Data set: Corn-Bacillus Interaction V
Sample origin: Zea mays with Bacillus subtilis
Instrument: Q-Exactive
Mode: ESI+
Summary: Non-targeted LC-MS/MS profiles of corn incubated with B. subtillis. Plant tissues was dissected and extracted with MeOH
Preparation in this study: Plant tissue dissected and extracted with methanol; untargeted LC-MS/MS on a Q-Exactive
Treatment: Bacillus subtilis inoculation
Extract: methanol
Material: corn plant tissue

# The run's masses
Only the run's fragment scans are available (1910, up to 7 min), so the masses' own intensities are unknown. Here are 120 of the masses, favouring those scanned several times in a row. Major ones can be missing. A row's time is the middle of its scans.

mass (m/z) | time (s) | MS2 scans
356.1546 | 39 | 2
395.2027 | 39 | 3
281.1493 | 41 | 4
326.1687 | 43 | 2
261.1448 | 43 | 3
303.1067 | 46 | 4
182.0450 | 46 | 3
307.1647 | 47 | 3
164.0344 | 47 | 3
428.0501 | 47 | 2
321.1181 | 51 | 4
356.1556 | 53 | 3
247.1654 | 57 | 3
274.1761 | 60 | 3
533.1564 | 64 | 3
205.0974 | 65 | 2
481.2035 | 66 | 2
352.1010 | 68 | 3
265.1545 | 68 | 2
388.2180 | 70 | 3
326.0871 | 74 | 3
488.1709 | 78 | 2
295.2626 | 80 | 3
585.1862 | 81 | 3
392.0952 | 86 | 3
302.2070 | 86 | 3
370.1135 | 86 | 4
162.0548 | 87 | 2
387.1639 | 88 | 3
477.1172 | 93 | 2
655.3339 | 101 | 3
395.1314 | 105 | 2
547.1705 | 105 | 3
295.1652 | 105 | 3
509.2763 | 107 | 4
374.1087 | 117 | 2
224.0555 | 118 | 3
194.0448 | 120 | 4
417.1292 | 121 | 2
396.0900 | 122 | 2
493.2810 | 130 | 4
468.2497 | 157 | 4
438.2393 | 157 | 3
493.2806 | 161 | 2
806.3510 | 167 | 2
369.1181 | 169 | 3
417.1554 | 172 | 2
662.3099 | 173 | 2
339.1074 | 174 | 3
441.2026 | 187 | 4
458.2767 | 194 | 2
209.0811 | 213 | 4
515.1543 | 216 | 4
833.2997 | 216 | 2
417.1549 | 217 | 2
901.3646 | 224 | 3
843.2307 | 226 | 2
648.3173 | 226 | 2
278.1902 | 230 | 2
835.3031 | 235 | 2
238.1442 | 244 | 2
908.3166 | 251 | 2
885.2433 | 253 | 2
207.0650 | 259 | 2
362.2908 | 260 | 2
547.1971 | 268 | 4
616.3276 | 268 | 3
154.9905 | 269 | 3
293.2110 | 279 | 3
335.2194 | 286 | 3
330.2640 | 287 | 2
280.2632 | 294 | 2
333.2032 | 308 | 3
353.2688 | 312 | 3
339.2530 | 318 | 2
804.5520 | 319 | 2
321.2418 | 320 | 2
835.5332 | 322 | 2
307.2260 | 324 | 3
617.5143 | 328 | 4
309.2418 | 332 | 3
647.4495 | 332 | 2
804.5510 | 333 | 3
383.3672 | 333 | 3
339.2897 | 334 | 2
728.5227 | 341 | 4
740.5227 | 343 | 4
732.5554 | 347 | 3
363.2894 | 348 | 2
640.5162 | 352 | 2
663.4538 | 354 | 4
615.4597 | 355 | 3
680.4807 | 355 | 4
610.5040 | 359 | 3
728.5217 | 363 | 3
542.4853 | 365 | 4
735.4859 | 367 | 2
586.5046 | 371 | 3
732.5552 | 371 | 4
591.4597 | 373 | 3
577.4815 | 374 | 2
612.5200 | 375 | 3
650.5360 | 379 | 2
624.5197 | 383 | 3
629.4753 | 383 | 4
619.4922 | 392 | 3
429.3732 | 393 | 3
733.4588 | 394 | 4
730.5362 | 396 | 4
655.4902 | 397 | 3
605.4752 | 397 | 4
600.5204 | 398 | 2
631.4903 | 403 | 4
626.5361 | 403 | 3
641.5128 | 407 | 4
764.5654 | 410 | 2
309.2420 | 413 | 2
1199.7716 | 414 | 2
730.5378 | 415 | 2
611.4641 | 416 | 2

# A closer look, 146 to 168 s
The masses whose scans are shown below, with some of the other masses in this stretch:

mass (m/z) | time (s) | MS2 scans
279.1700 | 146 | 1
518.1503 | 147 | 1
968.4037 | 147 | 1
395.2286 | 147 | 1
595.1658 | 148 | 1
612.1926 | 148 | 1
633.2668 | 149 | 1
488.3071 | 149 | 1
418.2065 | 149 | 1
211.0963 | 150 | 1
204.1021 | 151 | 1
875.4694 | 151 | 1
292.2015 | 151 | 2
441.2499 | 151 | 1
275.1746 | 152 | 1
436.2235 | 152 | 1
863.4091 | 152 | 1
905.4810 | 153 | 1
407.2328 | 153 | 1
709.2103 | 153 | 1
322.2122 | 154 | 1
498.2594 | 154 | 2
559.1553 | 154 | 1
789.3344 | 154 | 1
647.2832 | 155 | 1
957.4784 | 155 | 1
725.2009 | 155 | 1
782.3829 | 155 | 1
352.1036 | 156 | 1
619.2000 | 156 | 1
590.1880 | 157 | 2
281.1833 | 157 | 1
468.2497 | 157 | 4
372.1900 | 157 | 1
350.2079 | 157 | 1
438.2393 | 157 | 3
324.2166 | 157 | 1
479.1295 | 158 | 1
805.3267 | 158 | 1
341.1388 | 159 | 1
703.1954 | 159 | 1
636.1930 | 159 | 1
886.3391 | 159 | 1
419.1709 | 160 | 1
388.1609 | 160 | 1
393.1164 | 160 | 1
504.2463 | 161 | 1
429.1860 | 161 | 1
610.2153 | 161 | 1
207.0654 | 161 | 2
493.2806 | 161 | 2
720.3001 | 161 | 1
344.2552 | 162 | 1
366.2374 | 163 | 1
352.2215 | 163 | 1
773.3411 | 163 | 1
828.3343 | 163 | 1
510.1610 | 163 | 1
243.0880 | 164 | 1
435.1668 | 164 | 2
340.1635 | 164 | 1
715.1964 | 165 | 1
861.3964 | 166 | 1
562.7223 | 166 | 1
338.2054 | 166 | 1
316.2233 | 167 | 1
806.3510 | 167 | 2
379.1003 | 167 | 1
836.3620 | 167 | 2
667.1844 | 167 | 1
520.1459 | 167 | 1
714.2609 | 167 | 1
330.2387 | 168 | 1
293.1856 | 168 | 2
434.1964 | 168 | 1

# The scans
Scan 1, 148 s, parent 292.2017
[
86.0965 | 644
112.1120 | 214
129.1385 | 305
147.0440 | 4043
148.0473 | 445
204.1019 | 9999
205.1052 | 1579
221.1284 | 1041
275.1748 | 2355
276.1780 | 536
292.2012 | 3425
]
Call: Ion formula C16H26N3O2+; adduct and structure open. Possibly formed in the source. (p = 1.00).
Peak assignments:
- 86.0965 = C5H12N+
- 147.0440 = C9H7O2+
- 204.1019 = C12H14NO2+ loss of C4H12N2
- 221.1284 = C12H17N2O2+ loss of C4H9N
- 275.1748 = C16H23N2O2+ loss of NH3
- 292.2012 = C16H26N3O2+ (precursor)

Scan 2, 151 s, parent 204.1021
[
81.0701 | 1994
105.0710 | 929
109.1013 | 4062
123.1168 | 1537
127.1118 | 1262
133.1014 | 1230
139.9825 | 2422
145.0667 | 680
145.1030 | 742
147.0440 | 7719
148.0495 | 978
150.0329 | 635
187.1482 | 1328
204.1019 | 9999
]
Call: Ion formula probably C12H14NO2+. Possibly formed in the source. (p = 0.83).
Peak assignments:
- 81.0701 = C6H9+
- 105.0710 = C8H9+ loss of C4H5NO2
- 133.1014 = C10H13+ loss of C2HNO2
- 147.0440 = C9H7O2+ loss of C3H7N
- 204.1019 = C12H14NO2+ (precursor)

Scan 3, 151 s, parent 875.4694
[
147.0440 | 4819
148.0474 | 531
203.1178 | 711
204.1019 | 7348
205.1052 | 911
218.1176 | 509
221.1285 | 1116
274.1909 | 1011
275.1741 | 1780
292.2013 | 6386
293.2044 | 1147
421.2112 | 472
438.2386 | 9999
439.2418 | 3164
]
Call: Ion formula probably C50H63N6O8+. (p = 0.67).
Peak assignments:
- 147.0440 = C9H7O2+
- 203.1178 = C12H15N2O+
- 204.1019 = C12H14NO2+
- 218.1176 = C13H16NO2+
- 221.1285 = C12H17N2O2+
- 274.1909 = C16H24N3O+
- 292.2013 = C16H26N3O2+
- 438.2386 = C25H32N3O4+

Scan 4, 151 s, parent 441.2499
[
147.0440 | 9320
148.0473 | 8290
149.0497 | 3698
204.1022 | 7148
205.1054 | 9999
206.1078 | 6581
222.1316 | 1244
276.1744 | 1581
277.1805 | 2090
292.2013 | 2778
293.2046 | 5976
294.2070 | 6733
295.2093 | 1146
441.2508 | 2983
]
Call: Ranked ion formulas (unconfirmed): C21H37N4O4S+ 0.13.

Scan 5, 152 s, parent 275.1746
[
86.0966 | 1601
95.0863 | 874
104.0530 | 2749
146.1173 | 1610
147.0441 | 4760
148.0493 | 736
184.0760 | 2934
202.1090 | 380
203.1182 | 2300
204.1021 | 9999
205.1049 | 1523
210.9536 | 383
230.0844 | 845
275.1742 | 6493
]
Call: Ion formula probably C16H23N2O2+. Possibly formed in the source. (p = 0.86).
Peak assignments:
- 86.0966 = C5H12N+
- 95.0863 = C7H11+
- 146.1173 = C7H16NO2+
- 147.0441 = C9H7O2+
- 203.1182 = C12H15N2O+ loss of C4H8O
- 204.1021 = C12H14NO2+ loss of C4H9N
- 275.1742 = C16H23N2O2+ (precursor)

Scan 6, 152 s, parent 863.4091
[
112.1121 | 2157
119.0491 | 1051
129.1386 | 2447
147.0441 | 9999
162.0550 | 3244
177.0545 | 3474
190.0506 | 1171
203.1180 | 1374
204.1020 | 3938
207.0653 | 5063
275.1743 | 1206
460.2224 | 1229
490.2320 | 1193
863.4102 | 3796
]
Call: By mass alone: 129.1386 C7H17N2+, 112.1121 C7H14N+.

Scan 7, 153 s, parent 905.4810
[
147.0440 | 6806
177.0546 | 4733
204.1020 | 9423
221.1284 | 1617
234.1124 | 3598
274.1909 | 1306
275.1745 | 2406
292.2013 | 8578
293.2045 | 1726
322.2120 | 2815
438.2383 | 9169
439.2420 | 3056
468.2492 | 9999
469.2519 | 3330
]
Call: Ion formula probably C46H65N8O11+. This spectrum alone may not be enough to confirm it. (p = 0.55).
Peak assignments:
- 147.0440 = C9H7O2+
- 177.0546 = C10H9O3+
- 204.1020 = C12H14NO2+
- 221.1284 = C12H17N2O2+
- 234.1124 = C13H16NO3+
- 274.1909 = C16H24N3O+
- 292.2013 = C16H26N3O2+
- 322.2120 = C17H28N3O3+

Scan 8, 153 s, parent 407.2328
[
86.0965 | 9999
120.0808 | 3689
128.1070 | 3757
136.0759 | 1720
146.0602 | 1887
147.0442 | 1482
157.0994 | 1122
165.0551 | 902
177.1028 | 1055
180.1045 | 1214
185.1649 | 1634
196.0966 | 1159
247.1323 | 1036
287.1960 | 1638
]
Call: By mass alone: 120.0808 C8H10N+, 86.0965 C5H12N+. Possible markers: 120.0808 (phenylalanine immonium), 86.0965 (leucine or isoleucine immonium).

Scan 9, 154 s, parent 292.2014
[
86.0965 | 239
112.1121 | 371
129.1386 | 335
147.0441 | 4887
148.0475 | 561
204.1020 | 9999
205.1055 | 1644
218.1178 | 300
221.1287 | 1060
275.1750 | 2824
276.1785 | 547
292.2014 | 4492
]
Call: Ion formula C16H26N3O2+; adduct and structure open. Possibly formed in the source. (p = 1.00).
Peak assignments:
- 147.0441 = C9H7O2+
- 204.1020 = C12H14NO2+ loss of C4H12N2
- 221.1287 = C12H17N2O2+ loss of C4H9N
- 275.1750 = C16H23N2O2+ loss of NH3
- 292.2014 = C16H26N3O2+ (precursor)

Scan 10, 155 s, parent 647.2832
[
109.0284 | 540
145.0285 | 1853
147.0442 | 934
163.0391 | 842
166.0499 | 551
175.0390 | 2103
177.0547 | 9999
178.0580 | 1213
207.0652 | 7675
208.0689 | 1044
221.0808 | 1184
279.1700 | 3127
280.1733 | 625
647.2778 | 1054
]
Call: Ion C32H43N2O12+, likely [M+H]+ of C32H42N2O12; structure open. (p = 0.78).
Peak assignments:
- 109.0284 = C6H5O2+
- 145.0285 = C9H5O2+
- 147.0442 = C9H7O2+
- 163.0391 = C9H7O3+
- 166.0499 = C8H8NO3+
- 175.0390 = C10H7O3+
- 177.0547 = C10H9O3+
- 207.0652 = C11H11O4+
- 221.0808 = C12H13O4+
- 279.1700 = C15H23N2O3+
- 647.2778 = C32H43N2O12+ (precursor)

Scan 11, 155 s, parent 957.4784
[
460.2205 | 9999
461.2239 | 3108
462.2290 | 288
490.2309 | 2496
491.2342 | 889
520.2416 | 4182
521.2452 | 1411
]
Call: [2M+Na]+ of C26H33N3O5; a weak lead is COc1cc(C=CC(=O)NCCCCNCCCNC(=O)C=Cc2ccc(O)cc2)ccc1O or something close to it. Another ion of the same compound would help confirm this. (p = 0.51)

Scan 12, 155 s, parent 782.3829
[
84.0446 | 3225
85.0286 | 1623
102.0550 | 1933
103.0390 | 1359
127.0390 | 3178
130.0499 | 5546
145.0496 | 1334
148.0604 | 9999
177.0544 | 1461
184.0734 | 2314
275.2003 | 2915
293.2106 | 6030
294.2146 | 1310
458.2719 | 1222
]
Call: By mass alone: 130.0499 C5H8NO3+, 103.0390 C4H7O3+, 102.0550 C4H8NO2+, 85.0286 C4H5O2+, 84.0446 C4H6NO+. Possible markers: 84.0446 (glutamate or glutamine fragment).

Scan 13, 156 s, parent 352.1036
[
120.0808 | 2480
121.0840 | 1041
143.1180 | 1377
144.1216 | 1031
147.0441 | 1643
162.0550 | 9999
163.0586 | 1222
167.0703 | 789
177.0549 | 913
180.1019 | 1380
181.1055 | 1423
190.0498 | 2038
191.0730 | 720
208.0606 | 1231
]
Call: Ion formula probably C16H18NO8+. A better scan would help confirm this. (p = 0.87).
Peak assignments:
- 120.0808 = C8H10N+
- 147.0441 = C9H7O2+
- 162.0550 = C9H8NO2+
- 167.0703 = C9H11O3+
- 177.0549 = C10H9O3+
- 180.1019 = C10H14NO2+
- 190.0498 = C10H8NO3+
- 208.0606 = C10H10NO4+

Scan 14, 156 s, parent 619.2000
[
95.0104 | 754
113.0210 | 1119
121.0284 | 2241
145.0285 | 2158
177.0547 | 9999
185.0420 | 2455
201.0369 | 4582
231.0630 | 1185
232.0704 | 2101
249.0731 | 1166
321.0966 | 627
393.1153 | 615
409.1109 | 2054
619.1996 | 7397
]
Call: Ion C28H36NaO14+, likely [M+Na]+ of C28H36O14; structure open. (p = 0.96).
Peak assignments:
- 95.0104 = C3H4NaO2+
- 113.0210 = C3H6NaO3+
- 121.0284 = C7H5O2+
- 145.0285 = C9H5O2+
- 177.0547 = C10H9O3+
- 185.0420 = C6H10NaO5+
- 201.0369 = C6H10NaO6+
- 231.0630 = C11H12NaO4+
- 232.0704 = C11H13NaO4+•
- 249.0731 = C11H14NaO5+
- 393.1153 = C17H22NaO9+
- 619.1996 = C28H36NaO14+ (precursor)

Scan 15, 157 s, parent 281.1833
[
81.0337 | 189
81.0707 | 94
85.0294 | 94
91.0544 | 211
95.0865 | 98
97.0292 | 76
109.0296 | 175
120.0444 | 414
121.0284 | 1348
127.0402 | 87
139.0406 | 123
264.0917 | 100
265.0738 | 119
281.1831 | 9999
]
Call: By mass alone: 95.0865 C7H11+, 85.0294 C4H5O2+, 81.0707 C6H9+.

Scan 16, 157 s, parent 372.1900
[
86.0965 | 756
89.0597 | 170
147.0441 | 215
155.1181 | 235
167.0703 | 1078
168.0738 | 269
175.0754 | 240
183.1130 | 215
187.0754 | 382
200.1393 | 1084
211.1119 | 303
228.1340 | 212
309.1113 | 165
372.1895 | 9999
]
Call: Ion C18H27N3NaO4+, likely [M+Na]+ of C18H27N3O4; structure open. Another ion of the same compound would help confirm this. (p = 0.93).
Peak assignments:
- 86.0965 = C5H12N+
- 147.0441 = C9H7O2+
- 155.1181 = C8H15N2O+
- 167.0703 = C9H11O3+
- 175.0754 = C11H11O2+
- 183.1130 = C9H15N2O2+
- 187.0754 = C12H11O2+
- 200.1393 = C9H18N3O2+
- 211.1119 = C15H15O+
- 228.1340 = C10H18N3O3+
- 372.1895 = C18H27N3NaO4+ (precursor)

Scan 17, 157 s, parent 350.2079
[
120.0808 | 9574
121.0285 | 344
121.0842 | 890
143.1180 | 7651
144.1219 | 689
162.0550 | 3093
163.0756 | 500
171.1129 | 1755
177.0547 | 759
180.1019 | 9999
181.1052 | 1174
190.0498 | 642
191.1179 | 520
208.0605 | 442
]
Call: Comes out with scan 16, and together they fit one molecule, C18H27N3O4, as [M+Na]+ there and [M+H]+ here. The ion is then C18H28N3O4+.
Peak assignments:
- 120.0808 = C8H10N+
- 143.1180 = C7H15N2O+
- 162.0550 = C9H8NO2+
- 163.0756 = C10H11O2+
- 171.1129 = C8H15N2O2+
- 177.0547 = C10H9O3+
- 180.1019 = C10H14NO2+
- 190.0498 = C10H8NO3+
- 191.1179 = C11H15N2O+
- 208.0605 = C10H10NO4+
Possible structures for C18H27N3O4 [M+H]+ (probability):
- COC(=O)C(Cc1ccccc1)NC(=O)C(NC(=O)C(C)N)C(C)C (in silico) (0.14)
- not listed (0.86)

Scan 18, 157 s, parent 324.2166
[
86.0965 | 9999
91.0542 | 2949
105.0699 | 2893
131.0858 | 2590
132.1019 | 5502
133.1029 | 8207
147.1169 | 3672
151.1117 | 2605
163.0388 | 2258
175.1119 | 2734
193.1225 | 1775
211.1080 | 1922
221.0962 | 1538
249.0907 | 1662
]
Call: [M+H]+ of C18H29NO4; probably JA-L-Ile, CCC=CCC1C(=O)CCC1CC(=O)NC(C(=O)O)C(C)CC or a near isomer. (p = 0.87). Likely class: Carboxylic acids and derivatives.
Peak assignments:
- 86.0965 = C5H12N+
- 91.0542 = C7H7+
- 105.0699 = C8H9+
- 131.0858 = C10H11+
- 132.1019 = C6H14NO2+
- 147.1169 = C11H15+
- 151.1117 = C10H15O+
- 163.0388 = C9H7O3+
- 175.1119 = C12H15O+
- 193.1225 = C12H17O2+

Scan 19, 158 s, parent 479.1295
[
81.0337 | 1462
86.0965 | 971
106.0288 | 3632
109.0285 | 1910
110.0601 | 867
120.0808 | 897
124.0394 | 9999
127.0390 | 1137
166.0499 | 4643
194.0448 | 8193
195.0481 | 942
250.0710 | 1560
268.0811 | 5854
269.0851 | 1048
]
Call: By mass alone: 120.0808 C8H10N+, 86.0965 C5H12N+. Ranked ion formulas (unconfirmed): C21H23N2O11+ 0.22.

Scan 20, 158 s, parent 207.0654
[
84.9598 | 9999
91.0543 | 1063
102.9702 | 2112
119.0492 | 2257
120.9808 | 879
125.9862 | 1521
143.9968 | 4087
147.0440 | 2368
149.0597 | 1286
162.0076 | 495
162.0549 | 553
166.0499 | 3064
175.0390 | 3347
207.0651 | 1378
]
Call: Probably not a sample metabolite as such: calcium adduct ion, CaC5H15N2O4+. (p = 0.87)

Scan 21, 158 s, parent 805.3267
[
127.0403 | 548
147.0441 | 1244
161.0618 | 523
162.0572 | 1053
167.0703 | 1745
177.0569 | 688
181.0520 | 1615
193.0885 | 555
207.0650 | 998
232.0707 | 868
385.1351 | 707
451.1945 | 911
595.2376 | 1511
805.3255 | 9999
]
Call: Unassigned.

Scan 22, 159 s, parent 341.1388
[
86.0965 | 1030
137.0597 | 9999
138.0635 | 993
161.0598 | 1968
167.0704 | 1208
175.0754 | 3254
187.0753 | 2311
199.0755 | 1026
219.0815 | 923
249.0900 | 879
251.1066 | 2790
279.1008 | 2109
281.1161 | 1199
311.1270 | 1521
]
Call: Neutral losses: CH2O to 311.1270. By mass alone: 86.0965 C5H12N+.

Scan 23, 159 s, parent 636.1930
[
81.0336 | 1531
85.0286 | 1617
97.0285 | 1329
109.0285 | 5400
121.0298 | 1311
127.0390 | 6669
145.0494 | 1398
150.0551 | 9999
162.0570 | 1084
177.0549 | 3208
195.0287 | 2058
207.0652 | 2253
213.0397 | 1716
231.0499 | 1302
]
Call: By mass alone: 85.0286 C4H5O2+.

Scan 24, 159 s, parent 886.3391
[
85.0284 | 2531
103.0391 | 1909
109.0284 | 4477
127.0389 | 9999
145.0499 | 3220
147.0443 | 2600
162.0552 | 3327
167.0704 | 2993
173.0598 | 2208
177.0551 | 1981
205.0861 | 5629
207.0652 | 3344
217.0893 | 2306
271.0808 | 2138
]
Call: By mass alone: 103.0391 C4H7O3+, 85.0284 C4H5O2+.

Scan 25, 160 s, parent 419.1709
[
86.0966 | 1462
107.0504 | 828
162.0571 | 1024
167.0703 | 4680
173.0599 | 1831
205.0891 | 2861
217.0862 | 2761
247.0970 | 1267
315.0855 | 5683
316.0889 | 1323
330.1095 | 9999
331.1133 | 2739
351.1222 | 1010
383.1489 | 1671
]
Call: Best formula C20H23FN4O5 as [M+H]+; not identified further.
Peak assignments:
- 86.0966 = C5H12N+
- 107.0504 = C4H8FO2+
- 162.0571 = C6H9FNO3+
- 205.0891 = C10H10FN4+
- 315.0855 = C15H13N3O5+•
- 330.1095 = C16H16N3O5+ loss of C4H8FN

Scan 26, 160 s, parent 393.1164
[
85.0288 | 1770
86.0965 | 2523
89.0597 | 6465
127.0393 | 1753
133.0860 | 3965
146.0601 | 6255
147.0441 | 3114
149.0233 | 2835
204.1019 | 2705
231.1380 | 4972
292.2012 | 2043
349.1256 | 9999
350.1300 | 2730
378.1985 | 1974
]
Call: Neutral losses: CO2 to 349.1256. By mass alone: 89.0597 C4H9O2+, 86.0965 C5H12N+, 85.0288 C4H5O2+. Possible markers: 89.0597 (polyethylene glycol unit), 86.0965 (leucine or isoleucine immonium).

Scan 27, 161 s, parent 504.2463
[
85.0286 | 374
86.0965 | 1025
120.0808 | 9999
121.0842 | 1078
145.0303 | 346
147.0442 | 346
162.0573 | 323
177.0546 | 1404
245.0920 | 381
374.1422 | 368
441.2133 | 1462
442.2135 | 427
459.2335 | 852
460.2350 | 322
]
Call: Ion C27H35N3NaO5+, likely [M+Na]+ of C27H35N3O5; structure open. Another ion of the same compound would help confirm this. (p = 0.80).
Peak assignments:
- 86.0965 = C5H12N+
- 120.0808 = C8H10N+
- 177.0546 = C10H9O3+
- 441.2133 = C26H30N2NaO3+ loss of CH5NO2

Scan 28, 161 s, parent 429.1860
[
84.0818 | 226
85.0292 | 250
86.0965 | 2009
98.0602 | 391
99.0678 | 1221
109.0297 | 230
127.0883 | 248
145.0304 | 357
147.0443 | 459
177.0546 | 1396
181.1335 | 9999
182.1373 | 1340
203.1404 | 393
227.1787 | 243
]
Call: Ion formula probably C19H29N2O9+. Another ion of the same compound would help confirm this. (p = 0.52).
Peak assignments:
- 86.0965 = C5H12N+
- 147.0443 = C9H7O2+
- 177.0546 = C10H9O3+
- 181.1335 = C10H17N2O+

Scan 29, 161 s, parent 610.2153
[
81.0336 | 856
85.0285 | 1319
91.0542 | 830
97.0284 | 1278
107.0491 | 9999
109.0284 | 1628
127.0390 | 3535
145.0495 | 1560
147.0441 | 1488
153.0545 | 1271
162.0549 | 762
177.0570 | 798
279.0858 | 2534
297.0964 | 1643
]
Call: Ion formula probably C28H36NO14+. (p = 0.70).
Peak assignments:
- 81.0336 = C5H5O+
- 85.0285 = C4H5O2+
- 91.0542 = C7H7+
- 97.0284 = C5H5O2+
- 107.0491 = C7H7O+
- 109.0284 = C6H5O2+
- 127.0390 = C6H7O3+
- 145.0495 = C6H9O4+
- 147.0441 = C9H7O2+
- 153.0545 = C8H9O3+
- 162.0549 = C9H8NO2+
- 279.0858 = C14H15O6+
- 297.0964 = C14H17O7+

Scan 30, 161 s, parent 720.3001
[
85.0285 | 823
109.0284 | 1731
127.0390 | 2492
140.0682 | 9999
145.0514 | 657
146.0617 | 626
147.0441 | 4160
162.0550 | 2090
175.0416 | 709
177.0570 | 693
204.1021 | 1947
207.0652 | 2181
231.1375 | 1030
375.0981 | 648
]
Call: By mass alone: 85.0285 C4H5O2+.

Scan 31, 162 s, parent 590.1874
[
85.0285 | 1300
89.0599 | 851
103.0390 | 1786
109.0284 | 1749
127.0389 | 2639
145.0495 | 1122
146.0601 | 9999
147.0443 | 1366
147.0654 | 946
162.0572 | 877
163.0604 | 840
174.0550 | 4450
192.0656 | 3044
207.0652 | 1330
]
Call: Ion C28H32NO13+, likely [M+H]+ of C28H31NO13; structure open. (p = 0.80).
Peak assignments:
- 85.0285 = C4H5O2+
- 89.0599 = C4H9O2+
- 103.0390 = C4H7O3+
- 109.0284 = C6H5O2+
- 127.0389 = C6H7O3+
- 145.0495 = C6H9O4+
- 146.0601 = C9H8NO+
- 147.0443 = C9H7O2+
- 163.0604 = C6H11O5+
- 174.0550 = C10H8NO2+
- 192.0656 = C10H10NO3+
- 207.0652 = C11H11O4+

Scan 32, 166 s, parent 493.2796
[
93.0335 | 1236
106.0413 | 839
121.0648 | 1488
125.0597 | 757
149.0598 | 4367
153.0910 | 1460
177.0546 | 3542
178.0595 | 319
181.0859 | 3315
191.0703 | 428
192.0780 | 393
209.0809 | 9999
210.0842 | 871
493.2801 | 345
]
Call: [M+H]+ of C28H36N4O4; a weak lead is O=C1C2c3cc(ccc3OC2c2ccc(O)cc2)C2CC(O)=NCCCN1CCCCNCCCN2 or something close to it. A better scan would help confirm this. (p = 0.50).
Peak assignments:
- 93.0335 = C6H5O+
- 121.0648 = C8H9O+
- 125.0597 = C7H9O2+
- 149.0598 = C9H9O2+
- 153.0910 = C9H13O2+
- 177.0546 = C10H9O3+
- 181.0859 = C10H13O3+
- 191.0703 = C11H11O3+
- 493.2801 = C28H37N4O4+ (precursor)
Possible structures for C28H36N4O4 [M+H]+ (probability):
- O=C1C2c3cc(ccc3OC2c2ccc(O)cc2)C2CC(O)=NCCCN1CCCCNCCCN2 (0.28)
- O=C1CC2NCCCNCCCCN(CCCN1)C(=O)C=Cc1ccc(O)c(c1)Oc1ccc2cc1 (0.10)
- O=C1CC2NCCCNCCCCN(CCCN1)C(=O)C1c3c(cccc32)OC1c1ccc(O)cc1 (0.09)
- O=C1CC2NCCCCNCCCN(CCCN1)C(=O)C1c3cc2ccc3OC1c1ccc(O)cc1 (0.05)
- not listed (0.48)

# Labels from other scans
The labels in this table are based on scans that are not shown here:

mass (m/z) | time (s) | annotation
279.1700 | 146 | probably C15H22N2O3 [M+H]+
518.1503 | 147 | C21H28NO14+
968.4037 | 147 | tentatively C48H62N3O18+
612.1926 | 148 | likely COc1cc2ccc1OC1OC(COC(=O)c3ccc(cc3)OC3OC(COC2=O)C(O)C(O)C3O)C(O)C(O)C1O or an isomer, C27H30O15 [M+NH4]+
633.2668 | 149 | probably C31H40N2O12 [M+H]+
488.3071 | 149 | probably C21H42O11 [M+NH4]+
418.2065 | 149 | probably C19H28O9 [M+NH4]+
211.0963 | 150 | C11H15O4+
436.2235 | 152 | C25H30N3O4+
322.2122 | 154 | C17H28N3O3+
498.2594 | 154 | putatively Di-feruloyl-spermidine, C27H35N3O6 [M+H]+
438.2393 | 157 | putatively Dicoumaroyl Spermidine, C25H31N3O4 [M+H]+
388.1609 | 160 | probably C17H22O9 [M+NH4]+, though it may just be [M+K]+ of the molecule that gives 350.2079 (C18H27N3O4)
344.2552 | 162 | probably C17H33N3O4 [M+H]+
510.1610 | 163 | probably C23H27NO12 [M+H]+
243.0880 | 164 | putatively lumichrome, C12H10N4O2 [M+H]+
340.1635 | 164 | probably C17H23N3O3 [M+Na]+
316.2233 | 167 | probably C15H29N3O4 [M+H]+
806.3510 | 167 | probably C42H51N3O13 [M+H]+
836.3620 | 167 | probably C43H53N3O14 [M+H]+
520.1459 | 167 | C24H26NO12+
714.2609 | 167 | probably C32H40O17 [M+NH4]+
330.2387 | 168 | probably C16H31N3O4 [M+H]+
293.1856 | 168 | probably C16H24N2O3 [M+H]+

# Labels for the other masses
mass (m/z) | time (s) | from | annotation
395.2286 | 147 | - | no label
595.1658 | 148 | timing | probably [M+H]+ of the molecule that gives 612.1926 (C27H30O15)
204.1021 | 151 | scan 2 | tentatively C12H14NO2+
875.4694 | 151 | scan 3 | tentatively C50H63N6O8+
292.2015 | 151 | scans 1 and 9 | C16H26N3O2+
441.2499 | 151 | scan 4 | no label
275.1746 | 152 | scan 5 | tentatively C16H23N2O2+
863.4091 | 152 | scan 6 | no label
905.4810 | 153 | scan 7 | tentatively C46H65N8O11+
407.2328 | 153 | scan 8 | no label
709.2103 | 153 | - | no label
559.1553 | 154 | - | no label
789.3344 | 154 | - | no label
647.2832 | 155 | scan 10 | probably C32H42N2O12 [M+H]+
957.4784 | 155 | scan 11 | tentatively COc1cc(C=CC(=O)NCCCCNCCCNC(=O)C=Cc2ccc(O)cc2)ccc1O or an isomer, C26H33N3O5 [2M+Na]+
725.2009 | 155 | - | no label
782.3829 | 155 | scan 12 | no label
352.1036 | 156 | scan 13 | tentatively C16H18NO8+
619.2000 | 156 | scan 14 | probably C28H36O14 [M+Na]+
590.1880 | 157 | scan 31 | probably C28H31NO13 [M+H]+
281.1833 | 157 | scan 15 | no label
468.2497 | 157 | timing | probably [M+H]+ of the molecule that gives 957.4784 (C26H33N3O5)
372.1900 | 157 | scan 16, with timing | probably [M+Na]+ of the molecule that gives 350.2079 (C18H27N3O4)
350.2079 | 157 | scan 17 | probably C18H27N3O4 [M+H]+
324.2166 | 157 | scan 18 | likely JA-L-Ile or an isomer, C18H29NO4 [M+H]+
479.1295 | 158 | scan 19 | no label
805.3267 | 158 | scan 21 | no label
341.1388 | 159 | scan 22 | no label
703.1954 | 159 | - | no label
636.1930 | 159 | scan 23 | no label
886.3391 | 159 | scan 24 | no label
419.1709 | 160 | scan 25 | probably C20H23FN4O5 [M+H]+
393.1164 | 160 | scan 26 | no label
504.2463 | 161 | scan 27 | probably C27H35N3O5 [M+Na]+
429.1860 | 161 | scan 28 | tentatively C19H29N2O9+
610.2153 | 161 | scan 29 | tentatively C28H36NO14+
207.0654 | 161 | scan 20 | probably a calcium adduct ion
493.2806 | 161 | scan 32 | tentatively O=C1C2c3cc(ccc3OC2c2ccc(O)cc2)C2CC(O)=NCCCN1CCCCNCCCN2 or an isomer, C28H36N4O4 [M+H]+
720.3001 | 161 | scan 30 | no label
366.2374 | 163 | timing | probably [M+Na]+ of the molecule that gives 344.2552 (C17H33N3O4)
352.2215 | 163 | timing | probably [M+Na]+ of the molecule that gives 330.2387 (C16H31N3O4)
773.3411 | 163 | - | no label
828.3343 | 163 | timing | probably [M+Na]+ of the molecule that gives 806.3510 (C42H51N3O13)
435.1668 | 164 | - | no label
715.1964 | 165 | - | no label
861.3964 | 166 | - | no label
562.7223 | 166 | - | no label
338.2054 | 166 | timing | probably [M+Na]+ of the molecule that gives 316.2233 (C15H29N3O4)
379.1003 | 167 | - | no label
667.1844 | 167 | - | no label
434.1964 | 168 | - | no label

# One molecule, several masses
- At 148 s, 2 masses probably come from one molecule, likely COc1cc2ccc1OC1OC(COC(=O)c3ccc(cc3)OC3OC(COC2=O)C(O)C(O)C3O)C(O)C(O)C1O or an isomer (C27H30O15): 612.1926 [M+NH4]+ and 595.1658 [M+H]+.
- At 155 s, 2 masses probably come from one molecule, tentatively COc1cc(C=CC(=O)NCCCCNCCCNC(=O)C=Cc2ccc(O)cc2)ccc1O or an isomer (C26H33N3O5): 957.4784 [2M+Na]+ and 468.2497 [M+H]+.
- At 157 s, 2 masses probably come from one molecule, C18H27N3O4: 350.2079 [M+H]+ and 372.1900 [M+Na]+.
- At 162 s, 2 masses probably come from one molecule, C17H33N3O4: 344.2552 [M+H]+ and 366.2374 [M+Na]+.
- At 167 s, 2 masses probably come from one molecule, C15H29N3O4: 316.2233 [M+H]+ and 338.2054 [M+Na]+.
- At 167 s, 2 masses probably come from one molecule, C42H51N3O13: 806.3510 [M+H]+ and 828.3343 [M+Na]+.
- At 168 s, 2 masses probably come from one molecule, C16H31N3O4: 330.2387 [M+H]+ and 352.2215 [M+Na]+.